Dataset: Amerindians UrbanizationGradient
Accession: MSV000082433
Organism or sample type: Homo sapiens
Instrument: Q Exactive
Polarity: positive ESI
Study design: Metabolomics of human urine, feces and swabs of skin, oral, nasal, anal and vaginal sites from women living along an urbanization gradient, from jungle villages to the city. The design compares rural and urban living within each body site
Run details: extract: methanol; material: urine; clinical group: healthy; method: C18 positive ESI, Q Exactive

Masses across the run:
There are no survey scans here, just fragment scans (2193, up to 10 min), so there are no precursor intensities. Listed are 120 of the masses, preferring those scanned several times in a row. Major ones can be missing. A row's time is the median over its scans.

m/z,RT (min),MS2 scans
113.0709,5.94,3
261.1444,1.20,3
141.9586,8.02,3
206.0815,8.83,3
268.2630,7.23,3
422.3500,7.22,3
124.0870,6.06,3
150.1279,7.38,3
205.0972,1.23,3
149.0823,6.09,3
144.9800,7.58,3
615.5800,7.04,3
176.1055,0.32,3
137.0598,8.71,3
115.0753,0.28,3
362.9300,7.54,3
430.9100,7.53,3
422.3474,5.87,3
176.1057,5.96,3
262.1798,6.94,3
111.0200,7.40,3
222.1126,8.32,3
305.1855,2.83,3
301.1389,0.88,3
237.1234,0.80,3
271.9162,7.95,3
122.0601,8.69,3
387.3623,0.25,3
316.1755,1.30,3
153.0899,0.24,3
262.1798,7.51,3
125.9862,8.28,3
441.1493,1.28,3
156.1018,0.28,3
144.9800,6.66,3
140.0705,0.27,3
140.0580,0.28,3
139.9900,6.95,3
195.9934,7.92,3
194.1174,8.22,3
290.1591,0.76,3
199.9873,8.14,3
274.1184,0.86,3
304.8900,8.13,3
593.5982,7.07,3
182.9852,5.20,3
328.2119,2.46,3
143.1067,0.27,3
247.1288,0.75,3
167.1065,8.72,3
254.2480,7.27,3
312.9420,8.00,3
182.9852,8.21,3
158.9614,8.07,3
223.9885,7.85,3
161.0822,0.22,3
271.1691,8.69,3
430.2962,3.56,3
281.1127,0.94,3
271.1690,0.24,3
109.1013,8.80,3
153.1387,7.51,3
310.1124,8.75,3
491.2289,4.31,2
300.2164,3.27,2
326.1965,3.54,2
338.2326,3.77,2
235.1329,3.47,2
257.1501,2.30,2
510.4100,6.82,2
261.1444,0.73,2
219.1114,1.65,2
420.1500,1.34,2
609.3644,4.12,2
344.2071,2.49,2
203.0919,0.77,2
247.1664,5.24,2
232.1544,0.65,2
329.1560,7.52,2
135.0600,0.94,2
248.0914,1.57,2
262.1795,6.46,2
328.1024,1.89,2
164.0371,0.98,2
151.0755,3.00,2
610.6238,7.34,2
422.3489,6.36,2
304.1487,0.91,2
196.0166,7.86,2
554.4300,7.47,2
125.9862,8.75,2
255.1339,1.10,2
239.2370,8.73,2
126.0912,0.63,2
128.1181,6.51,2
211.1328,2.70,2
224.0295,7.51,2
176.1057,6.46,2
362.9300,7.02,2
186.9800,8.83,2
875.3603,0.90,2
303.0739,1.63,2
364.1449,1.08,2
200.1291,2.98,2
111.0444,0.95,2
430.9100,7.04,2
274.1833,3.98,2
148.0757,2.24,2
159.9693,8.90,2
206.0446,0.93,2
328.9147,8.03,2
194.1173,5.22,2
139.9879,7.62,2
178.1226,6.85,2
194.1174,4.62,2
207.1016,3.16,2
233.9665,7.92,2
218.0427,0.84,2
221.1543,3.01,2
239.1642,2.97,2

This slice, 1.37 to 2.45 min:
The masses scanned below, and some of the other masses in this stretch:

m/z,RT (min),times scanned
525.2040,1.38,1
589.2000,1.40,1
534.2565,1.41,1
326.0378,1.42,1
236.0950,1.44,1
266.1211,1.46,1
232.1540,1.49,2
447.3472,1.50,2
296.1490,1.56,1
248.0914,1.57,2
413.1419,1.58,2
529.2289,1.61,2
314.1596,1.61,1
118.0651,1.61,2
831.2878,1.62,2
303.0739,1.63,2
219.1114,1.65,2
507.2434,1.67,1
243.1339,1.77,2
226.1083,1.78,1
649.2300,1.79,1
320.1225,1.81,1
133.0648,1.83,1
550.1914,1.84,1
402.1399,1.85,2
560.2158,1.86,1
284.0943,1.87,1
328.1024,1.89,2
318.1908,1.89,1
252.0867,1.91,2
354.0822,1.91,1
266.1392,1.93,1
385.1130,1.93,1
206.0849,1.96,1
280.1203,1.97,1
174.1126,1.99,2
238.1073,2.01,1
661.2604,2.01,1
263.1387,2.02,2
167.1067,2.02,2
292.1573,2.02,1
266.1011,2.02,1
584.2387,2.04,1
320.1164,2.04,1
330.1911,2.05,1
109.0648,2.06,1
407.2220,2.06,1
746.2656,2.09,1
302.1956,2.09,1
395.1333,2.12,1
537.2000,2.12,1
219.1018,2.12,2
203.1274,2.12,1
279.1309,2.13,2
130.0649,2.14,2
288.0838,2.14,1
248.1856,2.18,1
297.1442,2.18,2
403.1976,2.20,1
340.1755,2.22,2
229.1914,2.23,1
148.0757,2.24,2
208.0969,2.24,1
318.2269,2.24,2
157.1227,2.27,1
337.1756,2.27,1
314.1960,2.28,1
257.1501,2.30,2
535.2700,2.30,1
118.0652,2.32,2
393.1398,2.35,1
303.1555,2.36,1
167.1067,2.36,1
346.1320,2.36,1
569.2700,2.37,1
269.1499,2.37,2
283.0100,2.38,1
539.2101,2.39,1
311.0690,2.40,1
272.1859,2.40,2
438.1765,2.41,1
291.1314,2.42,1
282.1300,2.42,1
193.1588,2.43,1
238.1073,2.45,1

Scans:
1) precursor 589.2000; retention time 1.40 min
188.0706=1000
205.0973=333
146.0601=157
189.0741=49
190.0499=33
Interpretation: Candidate ion formulas, none certain: C32H33N2O7S+ 0.12.

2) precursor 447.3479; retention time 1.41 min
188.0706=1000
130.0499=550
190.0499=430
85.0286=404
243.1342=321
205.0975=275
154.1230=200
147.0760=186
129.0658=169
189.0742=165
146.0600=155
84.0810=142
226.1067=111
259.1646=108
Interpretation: By mass alone: 154.1230 C9H16NO+, 147.0760 C5H11N2O3+, 130.0499 C5H8NO3+, 129.0658 C5H9N2O2+, 85.0286 C4H5O2+, 84.0810 C5H10N+.

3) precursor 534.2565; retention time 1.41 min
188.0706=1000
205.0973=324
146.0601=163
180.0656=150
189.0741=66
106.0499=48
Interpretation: The ion is C25H36N5O8+. (p = 0.90).
Peaks:
106.0499 C3H8NO3+
146.0601 C9H8NO+
180.0656 C9H10NO3+
188.0706 C11H10NO2+
205.0973 C11H13N2O2+

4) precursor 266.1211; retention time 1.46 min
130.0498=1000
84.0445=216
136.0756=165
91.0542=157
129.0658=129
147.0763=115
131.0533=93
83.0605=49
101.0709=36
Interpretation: [M+H]+ of C13H16N2O4, probably Phenylacetylglutamine, NC(=O)CCC(NC(=O)Cc1ccccc1)C(=O)O. What was isolated is the M+1 isotope of that ion. (p = 0.82)

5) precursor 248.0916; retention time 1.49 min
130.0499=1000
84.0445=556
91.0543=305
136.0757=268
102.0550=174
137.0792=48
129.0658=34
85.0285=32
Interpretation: The ion is C13H14NO4+. (p = 1.00). Likely class: Carboxylic acids and derivatives.
Peaks:
84.0445 C4H6NO+ loss of C9H8O3
91.0543 C7H7+ loss of C6H7NO4
102.0550 C4H8NO2+ loss of C9H6O2
130.0499 C5H8NO3+ loss of C8H6O
136.0757 C8H10NO+ loss of C5H4O3

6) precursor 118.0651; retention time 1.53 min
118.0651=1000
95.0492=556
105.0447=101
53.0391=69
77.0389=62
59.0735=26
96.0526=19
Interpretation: Best ion formula, uncertain: C8H8N+.

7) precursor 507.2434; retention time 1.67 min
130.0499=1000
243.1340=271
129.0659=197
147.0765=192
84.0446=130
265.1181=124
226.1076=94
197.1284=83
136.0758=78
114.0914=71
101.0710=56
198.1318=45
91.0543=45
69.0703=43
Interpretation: The ion is C22H36N4NaO8+. (p = 0.96). Likely class: Carboxylic acids and derivatives. This ion alone may not settle the call.
Peaks:
69.0703 C5H9+
84.0446 C4H6NO+
91.0543 C7H7+
101.0710 C4H9N2O+
114.0914 C6H12NO+
129.0659 C5H9N2O2+
130.0499 C5H8NO3+
136.0758 C8H10NO+
147.0765 C5H11N2O3+
197.1284 C10H17N2O2+
226.1076 C11H16NO4+
243.1340 C11H19N2O4+
265.1181 C13H17N2O4+

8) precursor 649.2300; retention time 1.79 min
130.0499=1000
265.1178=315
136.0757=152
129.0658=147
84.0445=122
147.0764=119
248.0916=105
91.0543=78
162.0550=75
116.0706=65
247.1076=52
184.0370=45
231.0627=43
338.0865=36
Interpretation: By mass alone: 147.0764 C5H11N2O3+, 130.0499 C5H8NO3+, 129.0658 C5H9N2O2+, 116.0706 C5H10NO2+, 91.0543 C7H7+, 84.0445 C4H6NO+.

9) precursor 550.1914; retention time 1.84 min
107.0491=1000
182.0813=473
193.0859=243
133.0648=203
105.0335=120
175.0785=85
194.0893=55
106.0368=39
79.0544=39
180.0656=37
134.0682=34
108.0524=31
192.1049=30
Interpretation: Best ion formula, uncertain: C26H32NO12+. (p = 0.53).
Peaks:
105.0335 C7H5O+
107.0491 C7H7O+
133.0648 C9H9O+
182.0813 C9H12NO3+
193.0859 C11H13O3+

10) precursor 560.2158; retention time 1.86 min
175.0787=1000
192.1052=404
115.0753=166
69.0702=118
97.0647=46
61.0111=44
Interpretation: Candidate ion formulas, none certain: C25H38NO11S+ 0.33. By mass alone: 69.0702 C5H9+.

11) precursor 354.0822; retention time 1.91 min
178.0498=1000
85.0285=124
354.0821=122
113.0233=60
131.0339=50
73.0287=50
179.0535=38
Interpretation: The ion is C15H16NO9+. (p = 0.95). Likely class: Organooxygen compounds.
Peaks:
73.0287 C3H5O2+
85.0285 C4H5O2+
113.0233 C5H5O3+
131.0339 C5H7O4+
178.0498 C9H8NO3+ loss of C6H8O6
354.0821 C15H16NO9+ (precursor)

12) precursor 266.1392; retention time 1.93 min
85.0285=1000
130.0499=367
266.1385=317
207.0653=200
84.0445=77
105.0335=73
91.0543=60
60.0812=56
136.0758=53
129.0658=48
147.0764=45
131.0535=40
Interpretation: C14H20NO4, [M]+: Benzoyl-carnitine or an isomer (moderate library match). C[N+](C)(C)CC(CC(=O)O)OC(=O)c1ccccc1.
Peaks:
60.0812 C3H10N+
85.0285 C4H5O2+ loss of C10H15NO2
105.0335 C7H5O+ loss of C7H15NO3
207.0653 C11H11O4+ loss of C3H9N
266.1385 C14H20NO4+ (precursor)

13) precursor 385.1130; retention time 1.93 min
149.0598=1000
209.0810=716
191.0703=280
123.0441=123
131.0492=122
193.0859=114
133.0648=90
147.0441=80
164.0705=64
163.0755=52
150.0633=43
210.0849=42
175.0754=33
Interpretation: The ion is C17H21O10+. (p = 0.99).
Peaks:
123.0441 C7H7O2+
131.0492 C9H7O+
133.0648 C9H9O+
147.0441 C9H7O2+
149.0598 C9H9O2+
163.0755 C10H11O2+
191.0703 C11H11O3+ loss of C6H10O7
193.0859 C11H13O3+ loss of C6H8O7
209.0810 C11H13O4+ loss of C6H8O6

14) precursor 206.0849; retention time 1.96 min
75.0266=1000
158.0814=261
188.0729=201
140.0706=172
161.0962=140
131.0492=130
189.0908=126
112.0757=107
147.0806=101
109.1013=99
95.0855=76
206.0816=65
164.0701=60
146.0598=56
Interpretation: C8H16NO3S+; most likely C8H15NO3S as [M+H]+. No structure assigned. (p = 0.96).
Peaks:
75.0266 C3H7S+ loss of C5H9NO3
95.0855 C7H11+ loss of CH5NO3S
109.1013 C8H13+ loss of H3NO3S
112.0757 C6H10NO+ loss of C2H6O2S
140.0706 C7H10NO2+
158.0814 C7H12NO3+ loss of CH4S

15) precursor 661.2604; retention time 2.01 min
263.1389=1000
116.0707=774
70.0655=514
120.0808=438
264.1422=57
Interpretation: By mass alone: 120.0808 C8H10N+, 116.0707 C5H10NO2+, 70.0655 C4H8N+. Possible markers: 120.0808 (phenylalanine immonium), 70.0655 (proline immonium).

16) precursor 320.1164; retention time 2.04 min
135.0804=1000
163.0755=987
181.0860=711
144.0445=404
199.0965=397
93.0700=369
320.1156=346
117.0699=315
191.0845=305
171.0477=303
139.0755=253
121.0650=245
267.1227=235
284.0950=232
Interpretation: C13H22NO6S+; most likely C13H21NO6S as [M+H]+. No structure assigned. (p = 0.93). Likely class: Carboxylic acids and derivatives.
Peaks:
93.0700 C7H9+
117.0699 C9H9+
121.0650 C8H9O+ loss of C5H13NO5S
135.0804 C9H11O+ loss of C4H11NO5S
139.0755 C8H11O2+ loss of C5H11NO4S
144.0445 C9H6NO+
163.0755 C10H11O2+
171.0477 C8H11O2S+ loss of C5H11NO4
181.0860 C10H13O3+ loss of C3H9NO3S
199.0965 C10H15O4+ loss of C3H7NO2S
284.0950 C13H18NO4S+ loss of 2 H2O
320.1156 C13H22NO6S+ (precursor)

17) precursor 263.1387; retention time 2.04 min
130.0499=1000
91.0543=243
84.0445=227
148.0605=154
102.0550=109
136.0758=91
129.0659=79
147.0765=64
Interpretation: Best ion formula, uncertain: C14H19N2O3+. (p = 0.61).
Peaks:
84.0445 C4H6NO+ loss of C10H13NO2
91.0543 C7H7+ loss of C7H12N2O3
102.0550 C4H8NO2+ loss of C10H11NO
129.0659 C5H9N2O2+ loss of C9H10O
130.0499 C5H8NO3+ loss of C9H11N
136.0758 C8H10NO+ loss of C6H9NO2
147.0765 C5H11N2O3+ loss of C9H8
Chance of each structure for C14H18N2O3 [M+H]+:
5-amino-5-oxo-2-(3-phenylprop-2-enylamino)pentanoic acid, NC(=O)CCC(NCC=Cc1ccccc1)C(=O)O: 0.10
other: 0.90

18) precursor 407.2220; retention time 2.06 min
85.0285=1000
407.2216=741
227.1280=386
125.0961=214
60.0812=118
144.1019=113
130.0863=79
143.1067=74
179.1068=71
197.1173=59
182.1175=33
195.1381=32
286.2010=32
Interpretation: C18H35N2O6S+; most likely C18H34N2O6S as [M+H]+. No structure assigned. (p = 0.90).
Peaks:
60.0812 C3H10N+
85.0285 C4H5O2+
125.0961 C8H13O+
130.0863 C6H12NO2+
143.1067 C8H15O2+
144.1019 C7H14NO2+
179.1068 C11H15O2+
197.1173 C11H17O3+
227.1280 C12H19O4+ loss of C6H16N2O2S
407.2216 C18H35N2O6S+ (precursor)
Chance of each structure for C18H34N2O6S [M+H]+:
CCCCCC(CC(=O)OC(CC(=O)[O-])C[N+](C)(C)C)SCC(N)C(=O)O (in silico): 0.19
other: 0.81

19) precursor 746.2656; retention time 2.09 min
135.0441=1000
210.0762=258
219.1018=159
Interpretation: Candidate ion formulas, none certain: C36H44NO16+ 0.37.

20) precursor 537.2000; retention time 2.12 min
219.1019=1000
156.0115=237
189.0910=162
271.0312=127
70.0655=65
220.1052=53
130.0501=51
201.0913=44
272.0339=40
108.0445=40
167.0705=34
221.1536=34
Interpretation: By mass alone: 130.0501 C5H8NO3+, 70.0655 C4H8N+.

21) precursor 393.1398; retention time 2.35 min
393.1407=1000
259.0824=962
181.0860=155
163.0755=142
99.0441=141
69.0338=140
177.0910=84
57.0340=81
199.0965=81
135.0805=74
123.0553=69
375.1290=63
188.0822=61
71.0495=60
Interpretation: C17H21N4O7+; most likely C17H20N4O7 as [M+H]+. No structure assigned. (p = 0.79). Likely class: Pteridines and derivatives.
Peaks:
57.0340 C3H5O+
69.0338 C4H5O+
71.0495 C4H7O+
99.0441 C5H7O2+
123.0553 C6H7N2O+
135.0805 C9H11O+
163.0755 C10H11O2+
177.0910 C11H13O2+
181.0860 C10H13O3+
188.0822 C10H10N3O+
199.0965 C10H15O4+ loss of C7H6N4O3
375.1290 C17H19N4O6+ loss of H2O
393.1407 C17H21N4O7+ (precursor)
Chance of each structure for C17H20N4O7 [M+H]+:
Cc1cc2nc3c(=O)[nH]c(=O)nc-3n(CC(O)C(O)C(O)CO)c2cc1CO: 0.06
Riboflavol, Cc1cc2nc3c(=O)n(O)c(=O)nc-3n(CC(O)C(O)C(O)CO)c2cc1C: 0.05
Cc1cc2c(nc3c(=O)[nH]c(=O)nc-3n2CC(O)C(O)C(O)CO)c(O)c1C (in silico): 0.03
other: 0.86

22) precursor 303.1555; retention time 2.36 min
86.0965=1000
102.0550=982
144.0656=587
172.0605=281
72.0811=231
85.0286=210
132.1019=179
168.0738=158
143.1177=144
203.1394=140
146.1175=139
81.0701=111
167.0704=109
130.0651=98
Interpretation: Best ion formula, uncertain: C13H23N2O6+. (p = 0.56). Likely class: Carboxylic acids and derivatives.
Peaks:
72.0811 C4H10N+
81.0701 C6H9+
85.0286 C4H5O2+
86.0965 C5H12N+
102.0550 C4H8NO2+
130.0651 C9H8N+
132.1019 C6H14NO2+ loss of C7H9NO4
143.1177 C7H15N2O+ loss of C6H8O5
144.0656 C6H10NO3+ loss of C7H13NO3
146.1175 C7H16NO2+ loss of C6H7NO4
167.0704 C9H11O3+ loss of C4H12N2O3
172.0605 C7H10NO4+ loss of C6H13NO2
203.1394 C9H19N2O3+ loss of C4H4O3

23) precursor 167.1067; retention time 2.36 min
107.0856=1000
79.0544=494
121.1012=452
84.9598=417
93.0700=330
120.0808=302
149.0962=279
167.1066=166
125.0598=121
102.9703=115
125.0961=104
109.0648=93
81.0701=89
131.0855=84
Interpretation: Candidate ion formulas, none certain: C10H15O2+ 0.91. Under C10H15O2+: assigned ions: 149.0962 C10H13O+, 131.0855 C10H11+, 125.0961 C8H13O+, 125.0598 C7H9O2+, 121.1012 C9H13+, 109.0648 C7H9O+, 107.0856 C8H11+, 93.0700 C7H9+, 81.0701 C6H9+, 79.0544 C6H7+. Losses from the precursor: H2O to 149.0962, C3H6 to 125.0598, CH2O2 to 121.1012, C2H4O2 to 107.0856.

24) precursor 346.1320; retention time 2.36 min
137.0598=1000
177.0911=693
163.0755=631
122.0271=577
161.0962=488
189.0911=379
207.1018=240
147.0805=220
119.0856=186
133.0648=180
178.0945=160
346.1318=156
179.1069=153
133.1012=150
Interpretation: The ion is C15H24NO6S+. (p = 0.98).
Peaks:
119.0856 C9H11+
122.0271 C3H8NO2S+
133.0648 C9H9O+
133.1012 C10H13+
137.0598 C8H9O2+
147.0805 C10H11O+ loss of C5H13NO5S
161.0962 C11H13O+ loss of C4H11NO5S
163.0755 C10H11O2+ loss of C5H13NO4S
177.0911 C11H13O2+ loss of C4H11NO4S
179.1069 C11H15O2+ loss of C4H9NO4S
189.0911 C12H13O2+
207.1018 C12H15O3+ loss of C3H9NO3S
346.1318 C15H24NO6S+ (precursor)

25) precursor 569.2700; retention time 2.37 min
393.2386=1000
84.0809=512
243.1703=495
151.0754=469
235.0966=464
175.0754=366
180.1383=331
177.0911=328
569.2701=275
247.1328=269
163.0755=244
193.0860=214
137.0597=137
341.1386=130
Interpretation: Best ion formula, uncertain: C27H41N2O11+. (p = 0.51).
Peaks:
84.0809 C5H10N+
137.0597 C8H9O2+
151.0754 C9H11O2+
163.0755 C10H11O2+
175.0754 C11H11O2+
177.0911 C11H13O2+
180.1383 C11H18NO+
193.0860 C11H13O3+
235.0966 C13H15O4+
243.1703 C12H23N2O3+
247.1328 C15H19O3+
393.2386 C21H33N2O5+ loss of C6H8O6
569.2701 C27H41N2O11+ (precursor)

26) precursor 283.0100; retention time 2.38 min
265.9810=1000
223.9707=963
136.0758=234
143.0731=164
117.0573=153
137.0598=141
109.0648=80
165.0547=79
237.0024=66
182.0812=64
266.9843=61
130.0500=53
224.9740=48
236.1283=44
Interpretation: Best ion formula, uncertain: C11H12BrN2O2+. (p = 0.80).
Peaks:
109.0648 C7H9O+ loss of C4H3BrN2O
117.0573 C8H7N+•
136.0758 C8H10NO+ loss of C3H2BrNO
137.0598 C8H9O2+ loss of C3H3BrN2
143.0731 C10H9N+•
223.9707 C9H7BrNO+ loss of C2H5NO
237.0024 C10H10BrN2+ loss of CH2O2
265.9810 C11H9BrNO2+ loss of NH3

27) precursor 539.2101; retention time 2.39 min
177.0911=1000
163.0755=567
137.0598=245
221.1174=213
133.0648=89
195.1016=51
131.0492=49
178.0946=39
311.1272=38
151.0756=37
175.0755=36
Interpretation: C26H35O12+; most likely C26H34O12 as [M+H]+. No structure assigned. (p = 0.99).
Peaks:
131.0492 C9H7O+
133.0648 C9H9O+
137.0598 C8H9O2+
163.0755 C10H11O2+
177.0911 C11H13O2+
195.1016 C11H15O3+
221.1174 C13H17O3+

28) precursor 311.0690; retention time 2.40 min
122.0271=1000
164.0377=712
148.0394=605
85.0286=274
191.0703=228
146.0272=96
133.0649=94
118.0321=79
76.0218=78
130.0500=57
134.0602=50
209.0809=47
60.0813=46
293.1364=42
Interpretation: C13H15N2O5S+; most likely C13H14N2O5S as [M+H]+. No structure assigned. (p = 0.94). Likely class: Carboxylic acids and derivatives.
Peaks:
60.0813 C3H10N+
76.0218 C2H6NS+
85.0286 C4H5O2+
118.0321 C4H8NOS+ loss of C9H7NO4
122.0271 C3H8NO2S+ loss of C10H7NO3
130.0500 C5H8NO3+ loss of C8H7NO2S
133.0649 C9H9O+ loss of C4H6N2O4S
134.0602 C8H8NO+ loss of C5H7NO4S
146.0272 C5H8NO2S+ loss of C8H7NO3
148.0394 C8H6NO2+ loss of C5H9NO3S
164.0377 C5H10NO3S+ loss of C8H5NO2
191.0703 C11H11O3+ loss of C2H4N2O2S
209.0809 C11H13O4+ loss of C2H2N2OS

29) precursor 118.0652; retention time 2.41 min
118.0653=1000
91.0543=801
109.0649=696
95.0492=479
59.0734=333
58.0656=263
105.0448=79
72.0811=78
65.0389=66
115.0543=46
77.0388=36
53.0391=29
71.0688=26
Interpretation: The ion is C8H8N+. May be an in-source fragment.

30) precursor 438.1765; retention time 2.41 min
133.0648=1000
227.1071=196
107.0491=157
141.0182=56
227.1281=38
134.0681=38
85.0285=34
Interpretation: C21H28NO9+; most likely C21H24O9 as [M+NH4]+. No structure assigned. (p = 0.99).
Peaks:
107.0491 C7H7O+
133.0648 C9H9O+
141.0182 C6H5O4+
227.1071 C15H15O2+

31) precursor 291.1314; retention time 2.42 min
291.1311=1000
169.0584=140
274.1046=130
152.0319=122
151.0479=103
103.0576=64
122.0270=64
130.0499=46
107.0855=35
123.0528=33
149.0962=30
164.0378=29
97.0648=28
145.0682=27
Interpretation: C13H20N2NaO4+; most likely C13H20N2O4 as [M+Na]+. No structure assigned. (p = 0.83).
Peaks:
97.0648 C6H9O+ loss of C7H11N2NaO3
107.0855 C8H11+ loss of C5H9N2NaO4
123.0528 C4H8N2NaO+ loss of C9H12O3
130.0499 C5H8NO3+ loss of C8H12NNaO
149.0962 C10H13O+ loss of C3H7N2NaO3
151.0479 C5H8N2NaO2+ loss of C8H12O2
152.0319 C5H7NNaO3+ loss of C8H13NO
169.0584 C5H10N2NaO3+ loss of C8H10O
274.1046 C13H17NNaO4+ loss of NH3
291.1311 C13H20N2NaO4+ (precursor)

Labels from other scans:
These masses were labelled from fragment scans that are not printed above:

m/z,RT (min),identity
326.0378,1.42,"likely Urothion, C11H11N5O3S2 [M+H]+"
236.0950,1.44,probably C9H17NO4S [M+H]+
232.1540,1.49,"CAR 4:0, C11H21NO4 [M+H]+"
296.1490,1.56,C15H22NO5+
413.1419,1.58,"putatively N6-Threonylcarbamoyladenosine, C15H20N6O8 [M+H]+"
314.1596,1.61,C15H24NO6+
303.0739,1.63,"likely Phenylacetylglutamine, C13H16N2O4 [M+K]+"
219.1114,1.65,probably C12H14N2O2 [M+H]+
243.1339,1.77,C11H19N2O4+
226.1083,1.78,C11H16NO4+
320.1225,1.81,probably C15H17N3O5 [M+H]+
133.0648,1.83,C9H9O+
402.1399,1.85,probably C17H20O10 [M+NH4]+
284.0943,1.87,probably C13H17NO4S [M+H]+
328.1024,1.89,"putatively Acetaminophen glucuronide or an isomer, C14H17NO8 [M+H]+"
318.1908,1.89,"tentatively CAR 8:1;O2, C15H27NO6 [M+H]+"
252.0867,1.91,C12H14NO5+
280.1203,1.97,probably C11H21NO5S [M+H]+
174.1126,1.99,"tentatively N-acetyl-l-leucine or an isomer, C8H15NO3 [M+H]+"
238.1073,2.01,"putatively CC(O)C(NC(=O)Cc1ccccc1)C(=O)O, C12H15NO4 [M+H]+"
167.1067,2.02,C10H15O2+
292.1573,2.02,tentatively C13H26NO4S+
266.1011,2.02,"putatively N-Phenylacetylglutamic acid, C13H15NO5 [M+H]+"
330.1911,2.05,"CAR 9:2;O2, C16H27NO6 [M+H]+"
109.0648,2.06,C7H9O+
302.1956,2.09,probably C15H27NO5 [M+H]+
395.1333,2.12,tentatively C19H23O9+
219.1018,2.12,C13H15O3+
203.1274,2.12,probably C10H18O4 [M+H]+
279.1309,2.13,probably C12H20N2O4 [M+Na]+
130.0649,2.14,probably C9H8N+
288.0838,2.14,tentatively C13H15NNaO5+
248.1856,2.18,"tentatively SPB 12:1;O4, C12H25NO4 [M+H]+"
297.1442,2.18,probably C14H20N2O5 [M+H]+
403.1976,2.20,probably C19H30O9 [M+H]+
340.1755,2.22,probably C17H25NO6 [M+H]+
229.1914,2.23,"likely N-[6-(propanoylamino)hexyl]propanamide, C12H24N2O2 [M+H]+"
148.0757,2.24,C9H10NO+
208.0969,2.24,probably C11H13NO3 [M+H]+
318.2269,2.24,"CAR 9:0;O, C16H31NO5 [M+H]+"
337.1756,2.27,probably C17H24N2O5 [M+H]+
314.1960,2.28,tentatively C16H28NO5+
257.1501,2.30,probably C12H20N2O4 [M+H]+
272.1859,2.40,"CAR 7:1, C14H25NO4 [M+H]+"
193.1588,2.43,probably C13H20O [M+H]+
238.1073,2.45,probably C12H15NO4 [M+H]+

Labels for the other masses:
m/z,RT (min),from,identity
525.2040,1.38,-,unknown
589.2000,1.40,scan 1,unknown
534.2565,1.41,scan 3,C25H36N5O8+
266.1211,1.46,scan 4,perhaps an isotope peak of C13H17N2O4+
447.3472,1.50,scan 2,unknown
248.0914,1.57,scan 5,C13H14NO4+
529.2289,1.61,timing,probably [2M+H]+ of the molecule that gives 303.0739 (likely Phenylacetylglutamine)
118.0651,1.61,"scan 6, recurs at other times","tentatively C8H8N+ (perhaps background, or a peak's tail)"
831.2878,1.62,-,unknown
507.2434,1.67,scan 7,probably C22H36N4NaO8+
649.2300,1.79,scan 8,unknown
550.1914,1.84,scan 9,tentatively C26H32NO12+
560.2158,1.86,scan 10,unknown
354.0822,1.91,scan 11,C15H16NO9+
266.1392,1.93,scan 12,"tentatively Benzoyl-carnitine or an isomer, C14H20NO4 [M]+"
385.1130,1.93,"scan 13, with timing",probably [M+H]+ of the molecule that gives 402.1399 (C17H20O10)
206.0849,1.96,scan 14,probably C8H15NO3S [M+H]+
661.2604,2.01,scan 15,unknown
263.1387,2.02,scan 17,tentatively C14H19N2O3+
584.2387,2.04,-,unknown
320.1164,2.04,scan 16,probably C13H21NO6S [M+H]+
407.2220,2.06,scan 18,probably C18H34N2O6S [M+H]+
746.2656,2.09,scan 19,unknown
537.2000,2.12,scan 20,unknown
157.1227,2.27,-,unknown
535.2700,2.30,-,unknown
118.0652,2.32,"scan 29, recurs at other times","probably C8H8N+ (perhaps background, or a peak's tail)"
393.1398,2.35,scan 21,probably C17H20N4O7 [M+H]+
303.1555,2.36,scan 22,tentatively C13H23N2O6+
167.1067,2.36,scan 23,unknown
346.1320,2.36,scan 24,C15H24NO6S+
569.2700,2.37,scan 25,tentatively C27H41N2O11+
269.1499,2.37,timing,probably [M+H]+ of the molecule that gives 291.1314 (C13H20N2O4)
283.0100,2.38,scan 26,tentatively C11H12BrN2O2+
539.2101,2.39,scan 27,probably C26H34O12 [M+H]+
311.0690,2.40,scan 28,probably C13H14N2O5S [M+H]+
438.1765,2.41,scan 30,probably C21H24O9 [M+NH4]+
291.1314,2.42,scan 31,probably C13H20N2O4 [M+Na]+
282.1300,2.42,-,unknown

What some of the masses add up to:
- At 1.63 min, 2 masses probably come from one molecule, likely Phenylacetylglutamine (C13H16N2O4): 303.0739 [M+K]+ and 529.2289 [2M+H]+.
- At 1.85 min, 2 masses probably come from one molecule, C17H20O10: 402.1399 [M+NH4]+ and 385.1130 [M+H]+.
- At 2.42 min, 2 masses probably come from one molecule, C13H20N2O4: 291.1314 [M+Na]+ and 269.1499 [M+H]+.